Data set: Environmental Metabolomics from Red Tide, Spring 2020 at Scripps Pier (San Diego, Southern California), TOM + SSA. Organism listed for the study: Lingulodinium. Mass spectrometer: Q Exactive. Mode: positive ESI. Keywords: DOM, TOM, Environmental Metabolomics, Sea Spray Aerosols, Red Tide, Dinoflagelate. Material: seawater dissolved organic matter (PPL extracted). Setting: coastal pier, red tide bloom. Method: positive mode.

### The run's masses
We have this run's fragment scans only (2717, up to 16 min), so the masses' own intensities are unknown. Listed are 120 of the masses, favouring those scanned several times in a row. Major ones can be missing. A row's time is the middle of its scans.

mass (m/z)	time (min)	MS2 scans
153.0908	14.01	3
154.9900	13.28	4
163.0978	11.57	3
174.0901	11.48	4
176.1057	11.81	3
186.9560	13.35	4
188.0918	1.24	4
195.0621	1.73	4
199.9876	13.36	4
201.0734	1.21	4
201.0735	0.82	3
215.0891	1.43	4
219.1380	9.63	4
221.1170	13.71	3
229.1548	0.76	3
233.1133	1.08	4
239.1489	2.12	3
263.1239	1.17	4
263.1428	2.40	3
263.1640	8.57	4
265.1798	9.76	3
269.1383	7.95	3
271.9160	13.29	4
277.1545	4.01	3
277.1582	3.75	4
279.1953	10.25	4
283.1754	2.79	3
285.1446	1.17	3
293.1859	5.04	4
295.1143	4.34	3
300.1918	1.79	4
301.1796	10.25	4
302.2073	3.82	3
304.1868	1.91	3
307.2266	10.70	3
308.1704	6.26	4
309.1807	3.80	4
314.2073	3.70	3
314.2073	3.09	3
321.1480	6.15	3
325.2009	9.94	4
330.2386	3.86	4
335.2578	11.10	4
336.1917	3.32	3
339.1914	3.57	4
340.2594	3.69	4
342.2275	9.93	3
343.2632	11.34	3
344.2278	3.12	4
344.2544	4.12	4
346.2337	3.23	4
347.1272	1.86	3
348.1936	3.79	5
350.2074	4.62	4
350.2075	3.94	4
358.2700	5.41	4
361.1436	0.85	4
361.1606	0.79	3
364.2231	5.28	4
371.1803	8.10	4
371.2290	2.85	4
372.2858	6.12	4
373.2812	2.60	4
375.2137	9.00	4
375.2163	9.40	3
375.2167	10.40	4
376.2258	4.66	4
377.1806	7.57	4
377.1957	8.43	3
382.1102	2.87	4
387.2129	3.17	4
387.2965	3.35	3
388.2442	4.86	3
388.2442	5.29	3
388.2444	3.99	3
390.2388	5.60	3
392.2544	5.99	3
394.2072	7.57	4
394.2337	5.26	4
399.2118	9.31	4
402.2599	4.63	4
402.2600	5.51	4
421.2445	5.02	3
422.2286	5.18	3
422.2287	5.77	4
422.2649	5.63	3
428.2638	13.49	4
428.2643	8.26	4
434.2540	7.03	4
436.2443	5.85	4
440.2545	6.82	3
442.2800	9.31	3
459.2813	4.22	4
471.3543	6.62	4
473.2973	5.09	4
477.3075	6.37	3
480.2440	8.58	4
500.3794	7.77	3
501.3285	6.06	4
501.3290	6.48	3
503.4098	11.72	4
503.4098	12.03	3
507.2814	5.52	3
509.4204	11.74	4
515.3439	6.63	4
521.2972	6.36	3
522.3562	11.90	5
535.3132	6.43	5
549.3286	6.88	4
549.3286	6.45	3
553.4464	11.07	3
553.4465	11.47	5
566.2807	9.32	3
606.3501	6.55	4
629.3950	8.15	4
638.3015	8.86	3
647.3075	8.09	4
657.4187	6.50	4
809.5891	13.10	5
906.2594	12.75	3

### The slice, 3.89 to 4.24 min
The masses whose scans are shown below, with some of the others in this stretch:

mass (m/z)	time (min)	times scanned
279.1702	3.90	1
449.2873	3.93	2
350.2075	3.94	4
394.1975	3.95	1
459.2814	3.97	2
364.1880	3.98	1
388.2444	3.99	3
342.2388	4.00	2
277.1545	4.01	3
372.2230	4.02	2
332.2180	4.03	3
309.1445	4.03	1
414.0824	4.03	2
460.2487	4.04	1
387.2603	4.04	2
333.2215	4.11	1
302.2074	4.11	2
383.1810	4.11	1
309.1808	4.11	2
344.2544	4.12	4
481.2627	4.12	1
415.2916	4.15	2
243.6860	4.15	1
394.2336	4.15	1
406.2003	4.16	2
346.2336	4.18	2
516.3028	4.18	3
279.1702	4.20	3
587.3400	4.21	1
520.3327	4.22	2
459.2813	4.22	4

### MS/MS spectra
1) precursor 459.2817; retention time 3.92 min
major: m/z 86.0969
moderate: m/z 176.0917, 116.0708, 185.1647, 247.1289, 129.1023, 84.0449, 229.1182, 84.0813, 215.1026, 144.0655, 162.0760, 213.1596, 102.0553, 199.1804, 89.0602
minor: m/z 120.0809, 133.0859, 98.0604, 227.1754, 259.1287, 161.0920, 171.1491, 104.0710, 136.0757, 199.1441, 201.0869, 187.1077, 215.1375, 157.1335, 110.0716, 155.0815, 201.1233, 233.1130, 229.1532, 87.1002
Tentative composition C21H39N4O7+.
Peak assignments:
  m/z 84.0449 C4H6NO+
  m/z 84.0813 C5H10N+
  m/z 86.0969 C5H12N+
  m/z 89.0602 C4H9O2+
  m/z 98.0604 C5H8NO+
  m/z 102.0553 C4H8NO2+
  m/z 104.0710 C4H10NO2+
  m/z 110.0716 C5H8N3+
  m/z 116.0708 C5H10NO2+
  m/z 129.1023 C6H13N2O+
  m/z 133.0859 C6H13O3+
  m/z 136.0757 C8H10NO+
  m/z 144.0655 C6H10NO3+
  m/z 155.0815 C7H11N2O2+
  m/z 157.1335 C8H17N2O+
  m/z 161.0920 C6H13N2O3+
  m/z 162.0760 C6H12NO4+
  m/z 171.1491 C9H19N2O+
  m/z 176.0917 C7H14NO4+
  m/z 185.1647 C10H21N2O+
  m/z 187.1077 C8H15N2O3+
  m/z 199.1441 C10H19N2O2+
  m/z 199.1804 C11H23N2O+
  m/z 201.0869 C8H13N2O4+
  m/z 201.1233 C9H17N2O3+
  m/z 213.1596 C11H21N2O2+
  m/z 215.1026 C9H15N2O4+
  m/z 227.1754 C12H23N2O2+
  m/z 229.1182 C10H17N2O4+
  m/z 233.1130 C9H17N2O5+
  m/z 247.1289 C10H19N2O5+
  m/z 259.1287 C11H19N2O5+

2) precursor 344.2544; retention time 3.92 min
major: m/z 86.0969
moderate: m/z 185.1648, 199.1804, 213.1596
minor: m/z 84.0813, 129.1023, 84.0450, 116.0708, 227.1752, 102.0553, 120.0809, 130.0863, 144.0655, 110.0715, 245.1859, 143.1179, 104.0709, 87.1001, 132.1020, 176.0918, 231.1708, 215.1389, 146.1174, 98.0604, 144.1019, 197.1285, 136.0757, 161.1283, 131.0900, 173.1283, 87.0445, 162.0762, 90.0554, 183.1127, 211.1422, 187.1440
[M+H]+ of C17H33N3O4; a weak lead is Val-Leu-Ile, CCC(C)C(NC(=O)C(CC(C)C)NC(=O)C(N)C(C)C)C(=O)O or something close to it. Likely class: Polypeptides.
Peak assignments:
  m/z 84.0450 C4H6NO+
  m/z 84.0813 C5H10N+
  m/z 86.0969 C5H12N+
  m/z 102.0553 C4H8NO2+
  m/z 116.0708 C5H10NO2+
  m/z 129.1023 C6H13N2O+
  m/z 130.0863 C6H12NO2+
  m/z 185.1648 C10H21N2O+
  m/z 199.1804 C11H23N2O+
  m/z 213.1596 C11H21N2O2+
  m/z 227.1752 C12H23N2O2+

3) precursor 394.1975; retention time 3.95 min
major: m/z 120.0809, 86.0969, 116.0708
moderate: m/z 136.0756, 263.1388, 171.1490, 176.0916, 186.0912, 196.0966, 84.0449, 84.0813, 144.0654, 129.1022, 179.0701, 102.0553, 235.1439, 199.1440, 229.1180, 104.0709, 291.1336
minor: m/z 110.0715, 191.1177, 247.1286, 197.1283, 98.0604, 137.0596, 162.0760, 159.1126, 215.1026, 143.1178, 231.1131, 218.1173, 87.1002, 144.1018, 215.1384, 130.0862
Tentative composition C19H28N3O6+.
Candidates for C19H27N3O6 [M+H]+, with the chance of each:
  0.14 Leu-Asp-Phe, CC(C)CC(N)C(=O)NC(CC(=O)O)C(=O)NC(Cc1ccccc1)C(=O)O
  0.10 Asp-Leu-Phe, CC(C)CC(NC(=O)C(N)CC(=O)O)C(=O)NC(Cc1ccccc1)C(=O)O
  0.04 Leu-Phe-Asp, CC(C)CC(N)C(=O)NC(Cc1ccccc1)C(=O)NC(CC(=O)O)C(=O)O
  0.72 not listed
Peak assignments:
  m/z 84.0449 C4H6NO+
  m/z 84.0813 C5H10N+
  m/z 86.0969 C5H12N+
  m/z 98.0604 C5H8NO+
  m/z 102.0553 C4H8NO2+
  m/z 104.0709 C4H10NO2+
  m/z 110.0715 C5H8N3+
  m/z 116.0708 C5H10NO2+
  m/z 129.1022 C6H13N2O+
  m/z 130.0862 C6H12NO2+
  m/z 136.0756 C8H10NO+
  m/z 137.0596 C8H9O2+
  m/z 143.1178 C7H15N2O+
  m/z 144.0654 C6H10NO3+
  m/z 144.1018 C7H14NO2+
  m/z 159.1126 C7H15N2O2+
  m/z 162.0760 C6H12NO4+
  m/z 171.1490 C9H19N2O+
  m/z 176.0916 C7H14NO4+
  m/z 179.0701 C10H11O3+
  m/z 186.0912 C12H12NO+
  m/z 191.1177 C11H15N2O+
  m/z 196.0966 C10H14NO3+
  m/z 197.1283 C10H17N2O2+
  m/z 199.1440 C10H19N2O2+
  m/z 215.1026 C9H15N2O4+
  m/z 215.1384 C10H19N2O3+
  m/z 218.1173 C13H16NO2+
  m/z 229.1180 C10H17N2O4+
  m/z 231.1131 C13H15N2O2+
  m/z 235.1439 C13H19N2O2+
  m/z 247.1286 C10H19N2O5+
  m/z 263.1388 C14H19N2O3+
  m/z 291.1336 C15H19N2O4+

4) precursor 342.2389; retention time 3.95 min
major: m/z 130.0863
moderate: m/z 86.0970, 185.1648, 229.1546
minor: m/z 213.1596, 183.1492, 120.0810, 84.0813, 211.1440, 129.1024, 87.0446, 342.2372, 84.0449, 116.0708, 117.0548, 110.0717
[M+H]+ of C17H31N3O4; a weak lead is Leu-Ile-Pro, CCC(C)C(NC(=O)C(N)CC(C)C)C(=O)N1CCCC1C(=O)O or something close to it. Likely class: Carboxylic acids and derivatives.
Peak assignments:
  m/z 86.0970 C5H12N+
  m/z 130.0863 C6H12NO2+
  m/z 185.1648 C10H21N2O+
  m/z 213.1596 C11H21N2O2+
  m/z 229.1546 C11H21N2O3+
  m/z 342.2372 C17H32N3O4+ precursor

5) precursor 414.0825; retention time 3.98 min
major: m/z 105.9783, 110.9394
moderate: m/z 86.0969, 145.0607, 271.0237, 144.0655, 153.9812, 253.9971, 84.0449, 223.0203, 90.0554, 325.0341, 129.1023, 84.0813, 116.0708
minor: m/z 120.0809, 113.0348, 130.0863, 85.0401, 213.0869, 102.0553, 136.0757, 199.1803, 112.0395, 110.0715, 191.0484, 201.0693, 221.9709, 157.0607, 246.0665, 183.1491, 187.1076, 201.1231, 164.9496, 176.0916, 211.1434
Likely formula C13H23N3O6S3 ([M+H]+, ion C13H24N3O6S3+).
Candidates for C13H23N3O6S3 [M+H]+, with the chance of each:
  0.14 COC(=O)CNC(=O)C(CSSSC)NC(=O)CCC(N)C(=O)OC (in silico)
  0.86 not listed
Peak assignments:
  m/z 84.0449 C4H6NO+
  m/z 84.0813 C5H10N+
  m/z 85.0401 C3H5N2O+
  m/z 86.0969 C5H12N+
  m/z 90.0554 C3H8NO2+
  m/z 102.0553 C4H8NO2+
  m/z 105.9783 C2H4NS2+
  m/z 110.0715 C5H8N3+
  m/z 112.0395 C5H6NO2+
  m/z 113.0348 C4H5N2O2+
  m/z 116.0708 C5H10NO2+
  m/z 129.1023 C6H13N2O+
  m/z 130.0863 C6H12NO2+
  m/z 136.0757 C8H10NO+
  m/z 144.0655 C6H10NO3+
  m/z 145.0607 C5H9N2O3+
  m/z 153.9812 C2H4NO5S+
  m/z 191.0484 C6H11N2O3S+
  m/z 199.1803 C11H23N2O+
  m/z 201.0693 C8H13N2O2S+
  m/z 213.0869 C9H13N2O4+
  m/z 223.0203 C6H11N2O3S2+
  m/z 253.9971 C7H12NO3S3+
  m/z 271.0237 C7H15N2O3S3+
  m/z 325.0341 C10H17N2O4S3+ loss of C3H7NO2

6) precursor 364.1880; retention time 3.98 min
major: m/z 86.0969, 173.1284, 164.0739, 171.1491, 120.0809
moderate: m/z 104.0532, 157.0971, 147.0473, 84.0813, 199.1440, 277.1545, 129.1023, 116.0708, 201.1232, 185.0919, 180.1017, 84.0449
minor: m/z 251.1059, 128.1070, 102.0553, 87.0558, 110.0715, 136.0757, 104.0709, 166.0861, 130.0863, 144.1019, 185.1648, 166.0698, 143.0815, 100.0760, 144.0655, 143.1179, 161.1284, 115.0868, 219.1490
By mass alone: 173.1284 C8H17N2O2+, 171.1491 C9H19N2O+, 157.0971 C7H13N2O2+, 144.1019 C7H14NO2+, 136.0757 C8H10NO+, 130.0863 C6H12NO2+, 129.1023 C6H13N2O+, 128.1070 C7H14NO+, 116.0708 C5H10NO2+, 110.0715 C5H8N3+, 104.0709 C4H10NO2+, 102.0553 C4H8NO2+, 87.0558 C3H7N2O+, 86.0969 C5H12N+, 84.0813 C5H10N+, 84.0449 C4H6NO+. Possible markers: 86.0969 (leucine or isoleucine immonium), 84.0813 (lysine or pipecolate immonium).

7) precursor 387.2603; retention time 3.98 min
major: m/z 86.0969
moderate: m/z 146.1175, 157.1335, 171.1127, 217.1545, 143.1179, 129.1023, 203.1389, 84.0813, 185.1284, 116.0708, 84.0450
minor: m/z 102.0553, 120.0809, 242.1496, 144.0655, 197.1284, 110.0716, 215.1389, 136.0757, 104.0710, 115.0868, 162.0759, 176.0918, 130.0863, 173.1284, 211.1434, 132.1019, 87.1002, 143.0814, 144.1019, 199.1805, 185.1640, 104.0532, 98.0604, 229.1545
Likely formula C18H34N4O5 ([M+H]+, ion C18H35N4O5+).
Peak assignments:
  m/z 84.0450 C4H6NO+
  m/z 84.0813 C5H10N+
  m/z 86.0969 C5H12N+
  m/z 102.0553 C4H8NO2+
  m/z 116.0708 C5H10NO2+
  m/z 129.1023 C6H13N2O+
  m/z 143.1179 C7H15N2O+
  m/z 144.0655 C6H10NO3+
  m/z 146.1175 C7H16NO2+
  m/z 157.1335 C8H17N2O+
  m/z 171.1127 C8H15N2O2+
  m/z 185.1284 C9H17N2O2+
  m/z 197.1284 C10H17N2O2+
  m/z 203.1389 C9H19N2O3+
  m/z 217.1545 C10H21N2O3+
  m/z 242.1496 C11H20N3O3+

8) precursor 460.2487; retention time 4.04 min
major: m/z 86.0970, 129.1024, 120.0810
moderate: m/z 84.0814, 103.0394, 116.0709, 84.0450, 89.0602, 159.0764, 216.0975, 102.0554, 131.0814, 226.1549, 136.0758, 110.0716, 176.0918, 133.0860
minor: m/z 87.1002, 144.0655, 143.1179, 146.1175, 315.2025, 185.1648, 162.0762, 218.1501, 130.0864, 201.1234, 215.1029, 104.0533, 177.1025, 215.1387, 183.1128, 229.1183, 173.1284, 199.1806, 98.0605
By mass alone: 173.1284 C8H17N2O2+, 162.0762 C6H12NO4+, 159.0764 C6H11N2O3+, 146.1175 C7H16NO2+, 144.0655 C6H10NO3+, 143.1179 C7H15N2O+, 136.0758 C8H10NO+, 133.0860 C6H13O3+, 131.0814 C5H11N2O2+, 130.0864 C6H12NO2+, 129.1024 C6H13N2O+, 116.0709 C5H10NO2+, 110.0716 C5H8N3+, 103.0394 C4H7O3+, 102.0554 C4H8NO2+, 98.0605 C5H8NO+, 89.0602 C4H9O2+, 86.0970 C5H12N+, 84.0814 C5H10N+, 84.0450 C4H6NO+. Possible markers: 89.0602 (polyethylene glycol unit), 86.0970 (leucine or isoleucine immonium), 84.0814 (lysine or pipecolate immonium).

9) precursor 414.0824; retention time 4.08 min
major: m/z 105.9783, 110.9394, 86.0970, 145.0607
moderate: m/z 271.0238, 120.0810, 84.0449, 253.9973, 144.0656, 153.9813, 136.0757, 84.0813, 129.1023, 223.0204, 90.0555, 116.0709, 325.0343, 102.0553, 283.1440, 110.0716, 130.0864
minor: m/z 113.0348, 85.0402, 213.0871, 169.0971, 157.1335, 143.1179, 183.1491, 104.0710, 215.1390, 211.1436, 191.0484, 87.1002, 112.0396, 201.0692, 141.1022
Likely formula C13H23N3O6S3 ([M+H]+, ion C13H24N3O6S3+).
Candidates for C13H23N3O6S3 [M+H]+, with the chance of each:
  0.14 COC(=O)CNC(=O)C(CSSSC)NC(=O)CCC(N)C(=O)OC (in silico)
  0.86 not listed
Peak assignments:
  m/z 84.0449 C4H6NO+
  m/z 84.0813 C5H10N+
  m/z 85.0402 C3H5N2O+
  m/z 86.0970 C5H12N+
  m/z 90.0555 C3H8NO2+
  m/z 102.0553 C4H8NO2+
  m/z 104.0710 C4H10NO2+
  m/z 105.9783 C2H4NS2+
  m/z 110.0716 C5H8N3+
  m/z 112.0396 C5H6NO2+
  m/z 113.0348 C4H5N2O2+
  m/z 116.0709 C5H10NO2+
  m/z 129.1023 C6H13N2O+
  m/z 130.0864 C6H12NO2+
  m/z 136.0757 C8H10NO+
  m/z 141.1022 C7H13N2O+
  m/z 143.1179 C7H15N2O+
  m/z 144.0656 C6H10NO3+
  m/z 145.0607 C5H9N2O3+
  m/z 153.9813 C2H4NO5S+
  m/z 157.1335 C8H17N2O+
  m/z 169.0971 C8H13N2O2+
  m/z 183.1491 C10H19N2O+
  m/z 191.0484 C6H11N2O3S+
  m/z 201.0692 C8H13N2O2S+
  m/z 211.1436 C11H19N2O2+
  m/z 213.0871 C9H13N2O4+
  m/z 215.1390 C10H19N2O3+
  m/z 223.0204 C6H11N2O3S2+
  m/z 253.9973 C7H12NO3S3+
  m/z 271.0238 C7H15N2O3S3+
  m/z 325.0343 C10H17N2O4S3+ loss of C3H7NO2

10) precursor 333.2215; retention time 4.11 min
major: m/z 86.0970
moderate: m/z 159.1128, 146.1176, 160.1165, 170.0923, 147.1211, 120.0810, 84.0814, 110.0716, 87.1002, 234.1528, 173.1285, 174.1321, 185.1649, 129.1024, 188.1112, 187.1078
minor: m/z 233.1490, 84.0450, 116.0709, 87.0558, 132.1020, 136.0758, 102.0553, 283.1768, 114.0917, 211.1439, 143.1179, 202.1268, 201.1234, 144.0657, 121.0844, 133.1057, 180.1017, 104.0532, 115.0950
Tentative composition C15H30N3O5+. What was isolated is the M+1 isotope of that ion.

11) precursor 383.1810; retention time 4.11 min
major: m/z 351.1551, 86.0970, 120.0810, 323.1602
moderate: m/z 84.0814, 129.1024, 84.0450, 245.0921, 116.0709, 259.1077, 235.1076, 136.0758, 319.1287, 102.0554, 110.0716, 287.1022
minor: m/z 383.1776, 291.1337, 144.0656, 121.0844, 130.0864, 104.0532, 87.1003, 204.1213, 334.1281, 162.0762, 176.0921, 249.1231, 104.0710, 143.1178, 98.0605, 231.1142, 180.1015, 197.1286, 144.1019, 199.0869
Ranked ion formulas (unconfirmed): C18H27N2O7+, score 0.57. If C18H27N2O7+: fragments: 351.1551 C17H23N2O6+, 334.1281 C17H20NO6+, 323.1602 C16H23N2O5+, 319.1287 C16H19N2O5+, 291.1337 C15H19N2O4+, 287.1022 C15H15N2O4+, 249.1231 C13H17N2O3+, 235.1076 C12H15N2O3+, 176.0921 C7H14NO4+, 162.0762 C6H12NO4+, 144.0656 C6H10NO3+, 143.1178 C7H15N2O+, 136.0758 C8H10NO+, 130.0864 C6H12NO2+, 129.1024 C6H13N2O+, 116.0709 C5H10NO2+, 104.0710 C4H10NO2+, 102.0554 C4H8NO2+, 86.0970 C5H12N+, 84.0814 C5H10N+, 84.0450 C4H6NO+. Neutral losses: CH4O to 351.1551, C2H4O2 to 323.1602.

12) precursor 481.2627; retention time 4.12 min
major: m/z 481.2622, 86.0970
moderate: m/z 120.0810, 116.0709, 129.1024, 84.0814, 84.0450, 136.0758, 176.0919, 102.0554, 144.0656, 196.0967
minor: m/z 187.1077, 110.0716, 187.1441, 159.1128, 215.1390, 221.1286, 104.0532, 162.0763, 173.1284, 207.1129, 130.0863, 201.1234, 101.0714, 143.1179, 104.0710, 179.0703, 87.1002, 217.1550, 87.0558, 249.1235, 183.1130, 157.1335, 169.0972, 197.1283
Tentative composition C21H38N4NaO7+. This ion alone may not settle the call.
Peak assignments:
  m/z 84.0450 C4H6NO+
  m/z 84.0814 C5H10N+
  m/z 86.0970 C5H12N+
  m/z 87.0558 C3H7N2O+
  m/z 101.0714 C4H9N2O+
  m/z 102.0554 C4H8NO2+
  m/z 104.0710 C4H10NO2+
  m/z 110.0716 C5H8N3+
  m/z 116.0709 C5H10NO2+
  m/z 129.1024 C6H13N2O+
  m/z 130.0863 C6H12NO2+
  m/z 136.0758 C8H10NO+
  m/z 143.1179 C7H15N2O+
  m/z 144.0656 C6H10NO3+
  m/z 157.1335 C8H17N2O+
  m/z 159.1128 C7H15N2O2+
  m/z 162.0763 C6H12NO4+
  m/z 169.0972 C8H13N2O2+
  m/z 173.1284 C8H17N2O2+
  m/z 176.0919 C7H14NO4+
  m/z 179.0703 C10H11O3+
  m/z 183.1130 C9H15N2O2+
  m/z 187.1077 C8H15N2O3+
  m/z 187.1441 C9H19N2O2+
  m/z 196.0967 C10H14NO3+
  m/z 197.1283 C10H17N2O2+
  m/z 201.1234 C9H17N2O3+
  m/z 207.1129 C11H15N2O2+
  m/z 215.1390 C10H19N2O3+
  m/z 217.1550 C10H21N2O3+
  m/z 221.1286 C12H17N2O2+
  m/z 249.1235 C13H17N2O3+
  m/z 481.2622 C21H38N4NaO7+ precursor

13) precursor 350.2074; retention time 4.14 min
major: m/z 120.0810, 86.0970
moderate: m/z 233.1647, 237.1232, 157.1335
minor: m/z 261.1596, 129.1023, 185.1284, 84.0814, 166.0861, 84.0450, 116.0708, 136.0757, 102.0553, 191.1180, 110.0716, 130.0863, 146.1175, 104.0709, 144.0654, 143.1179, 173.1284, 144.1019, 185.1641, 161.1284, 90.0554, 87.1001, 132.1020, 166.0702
[M+H]+ of C18H27N3O4; a weak lead is Phe-Ile-Ala, CCC(C)C(NC(=O)C(N)Cc1ccccc1)C(=O)NC(C)C(=O)O or something close to it. Likely class: Polypeptides.
Candidates for C18H27N3O4 [M+H]+, with the chance of each:
  0.06 Phe-Ile-Ala, CCC(C)C(NC(=O)C(N)Cc1ccccc1)C(=O)NC(C)C(=O)O
  0.06 Leu-Phe-Ala, CC(C)CC(N)C(=O)NC(Cc1ccccc1)C(=O)NC(C)C(=O)O
  0.04 Ile-Phe-Ala, CCC(C)C(N)C(=O)NC(Cc1ccccc1)C(=O)NC(C)C(=O)O
  0.03 Phe-Ala-Ile, CCC(C)C(NC(=O)C(C)NC(=O)C(N)Cc1ccccc1)C(=O)O
  0.81 not listed
Peak assignments:
  m/z 84.0814 C5H10N+
  m/z 86.0970 C5H12N+
  m/z 129.1023 C6H13N2O+
  m/z 157.1335 C8H17N2O+
  m/z 166.0861 C9H12NO2+
  m/z 185.1284 C9H17N2O2+
  m/z 233.1647 C14H21N2O+
  m/z 237.1232 C12H17N2O3+
  m/z 261.1596 C15H21N2O2+ loss of C3H7NO2

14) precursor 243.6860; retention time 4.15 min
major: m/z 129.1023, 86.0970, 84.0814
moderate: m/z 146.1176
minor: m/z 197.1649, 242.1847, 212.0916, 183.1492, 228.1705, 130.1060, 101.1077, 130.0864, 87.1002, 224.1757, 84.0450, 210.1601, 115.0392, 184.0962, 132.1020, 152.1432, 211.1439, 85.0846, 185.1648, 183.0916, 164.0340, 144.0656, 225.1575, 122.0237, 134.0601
Unknown.

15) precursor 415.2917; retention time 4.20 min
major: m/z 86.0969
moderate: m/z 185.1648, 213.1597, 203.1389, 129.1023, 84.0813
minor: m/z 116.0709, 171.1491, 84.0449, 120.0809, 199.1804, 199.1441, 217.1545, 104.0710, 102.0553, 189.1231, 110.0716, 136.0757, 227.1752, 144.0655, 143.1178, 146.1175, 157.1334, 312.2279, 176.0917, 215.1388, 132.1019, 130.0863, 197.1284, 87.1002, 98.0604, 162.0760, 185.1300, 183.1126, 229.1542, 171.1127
Likely formula C20H38N4O5 ([M+H]+, ion C20H39N4O5+).
Peak assignments:
  m/z 84.0449 C4H6NO+
  m/z 84.0813 C5H10N+
  m/z 86.0969 C5H12N+
  m/z 102.0553 C4H8NO2+
  m/z 104.0710 C4H10NO2+
  m/z 110.0716 C5H8N3+
  m/z 116.0709 C5H10NO2+
  m/z 129.1023 C6H13N2O+
  m/z 136.0757 C8H10NO+
  m/z 171.1491 C9H19N2O+
  m/z 185.1648 C10H21N2O+
  m/z 189.1231 C8H17N2O3+
  m/z 199.1441 C10H19N2O2+
  m/z 199.1804 C11H23N2O+
  m/z 203.1389 C9H19N2O3+
  m/z 213.1597 C11H21N2O2+
  m/z 217.1545 C10H21N2O3+
  m/z 227.1752 C12H23N2O2+

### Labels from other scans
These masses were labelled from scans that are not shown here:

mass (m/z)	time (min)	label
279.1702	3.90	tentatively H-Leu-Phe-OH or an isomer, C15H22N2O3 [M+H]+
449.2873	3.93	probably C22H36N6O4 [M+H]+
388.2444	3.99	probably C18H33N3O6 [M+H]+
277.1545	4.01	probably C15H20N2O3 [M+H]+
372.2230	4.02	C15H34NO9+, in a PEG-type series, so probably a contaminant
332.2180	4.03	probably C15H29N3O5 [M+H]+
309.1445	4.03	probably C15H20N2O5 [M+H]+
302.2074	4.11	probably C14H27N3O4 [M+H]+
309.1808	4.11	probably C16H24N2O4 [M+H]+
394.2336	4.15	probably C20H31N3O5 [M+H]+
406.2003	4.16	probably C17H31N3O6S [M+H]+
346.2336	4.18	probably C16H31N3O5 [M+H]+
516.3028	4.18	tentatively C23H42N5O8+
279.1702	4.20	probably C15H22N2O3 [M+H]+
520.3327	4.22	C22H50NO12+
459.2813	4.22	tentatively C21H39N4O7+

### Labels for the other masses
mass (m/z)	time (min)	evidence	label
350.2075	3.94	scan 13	tentatively Phe-Ile-Ala or an isomer, C18H27N3O4 [M+H]+
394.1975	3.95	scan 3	tentatively C19H28N3O6+
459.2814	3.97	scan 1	tentatively C21H39N4O7+
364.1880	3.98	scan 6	unassigned
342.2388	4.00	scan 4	tentatively Leu-Ile-Pro or an isomer, C17H31N3O4 [M+H]+
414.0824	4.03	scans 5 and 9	probably C13H23N3O6S3 [M+H]+
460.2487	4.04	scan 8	unassigned
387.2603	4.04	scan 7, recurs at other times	probably C18H34N4O5 [M+H]+ (perhaps background, or a peak's tail)
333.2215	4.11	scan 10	perhaps an isotope peak of C15H30N3O5+
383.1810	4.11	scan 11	unassigned
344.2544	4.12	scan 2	tentatively Val-Leu-Ile or an isomer, C17H33N3O4 [M+H]+
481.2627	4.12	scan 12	tentatively C21H38N4NaO7+
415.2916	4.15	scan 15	probably C20H38N4O5 [M+H]+
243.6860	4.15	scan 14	unassigned
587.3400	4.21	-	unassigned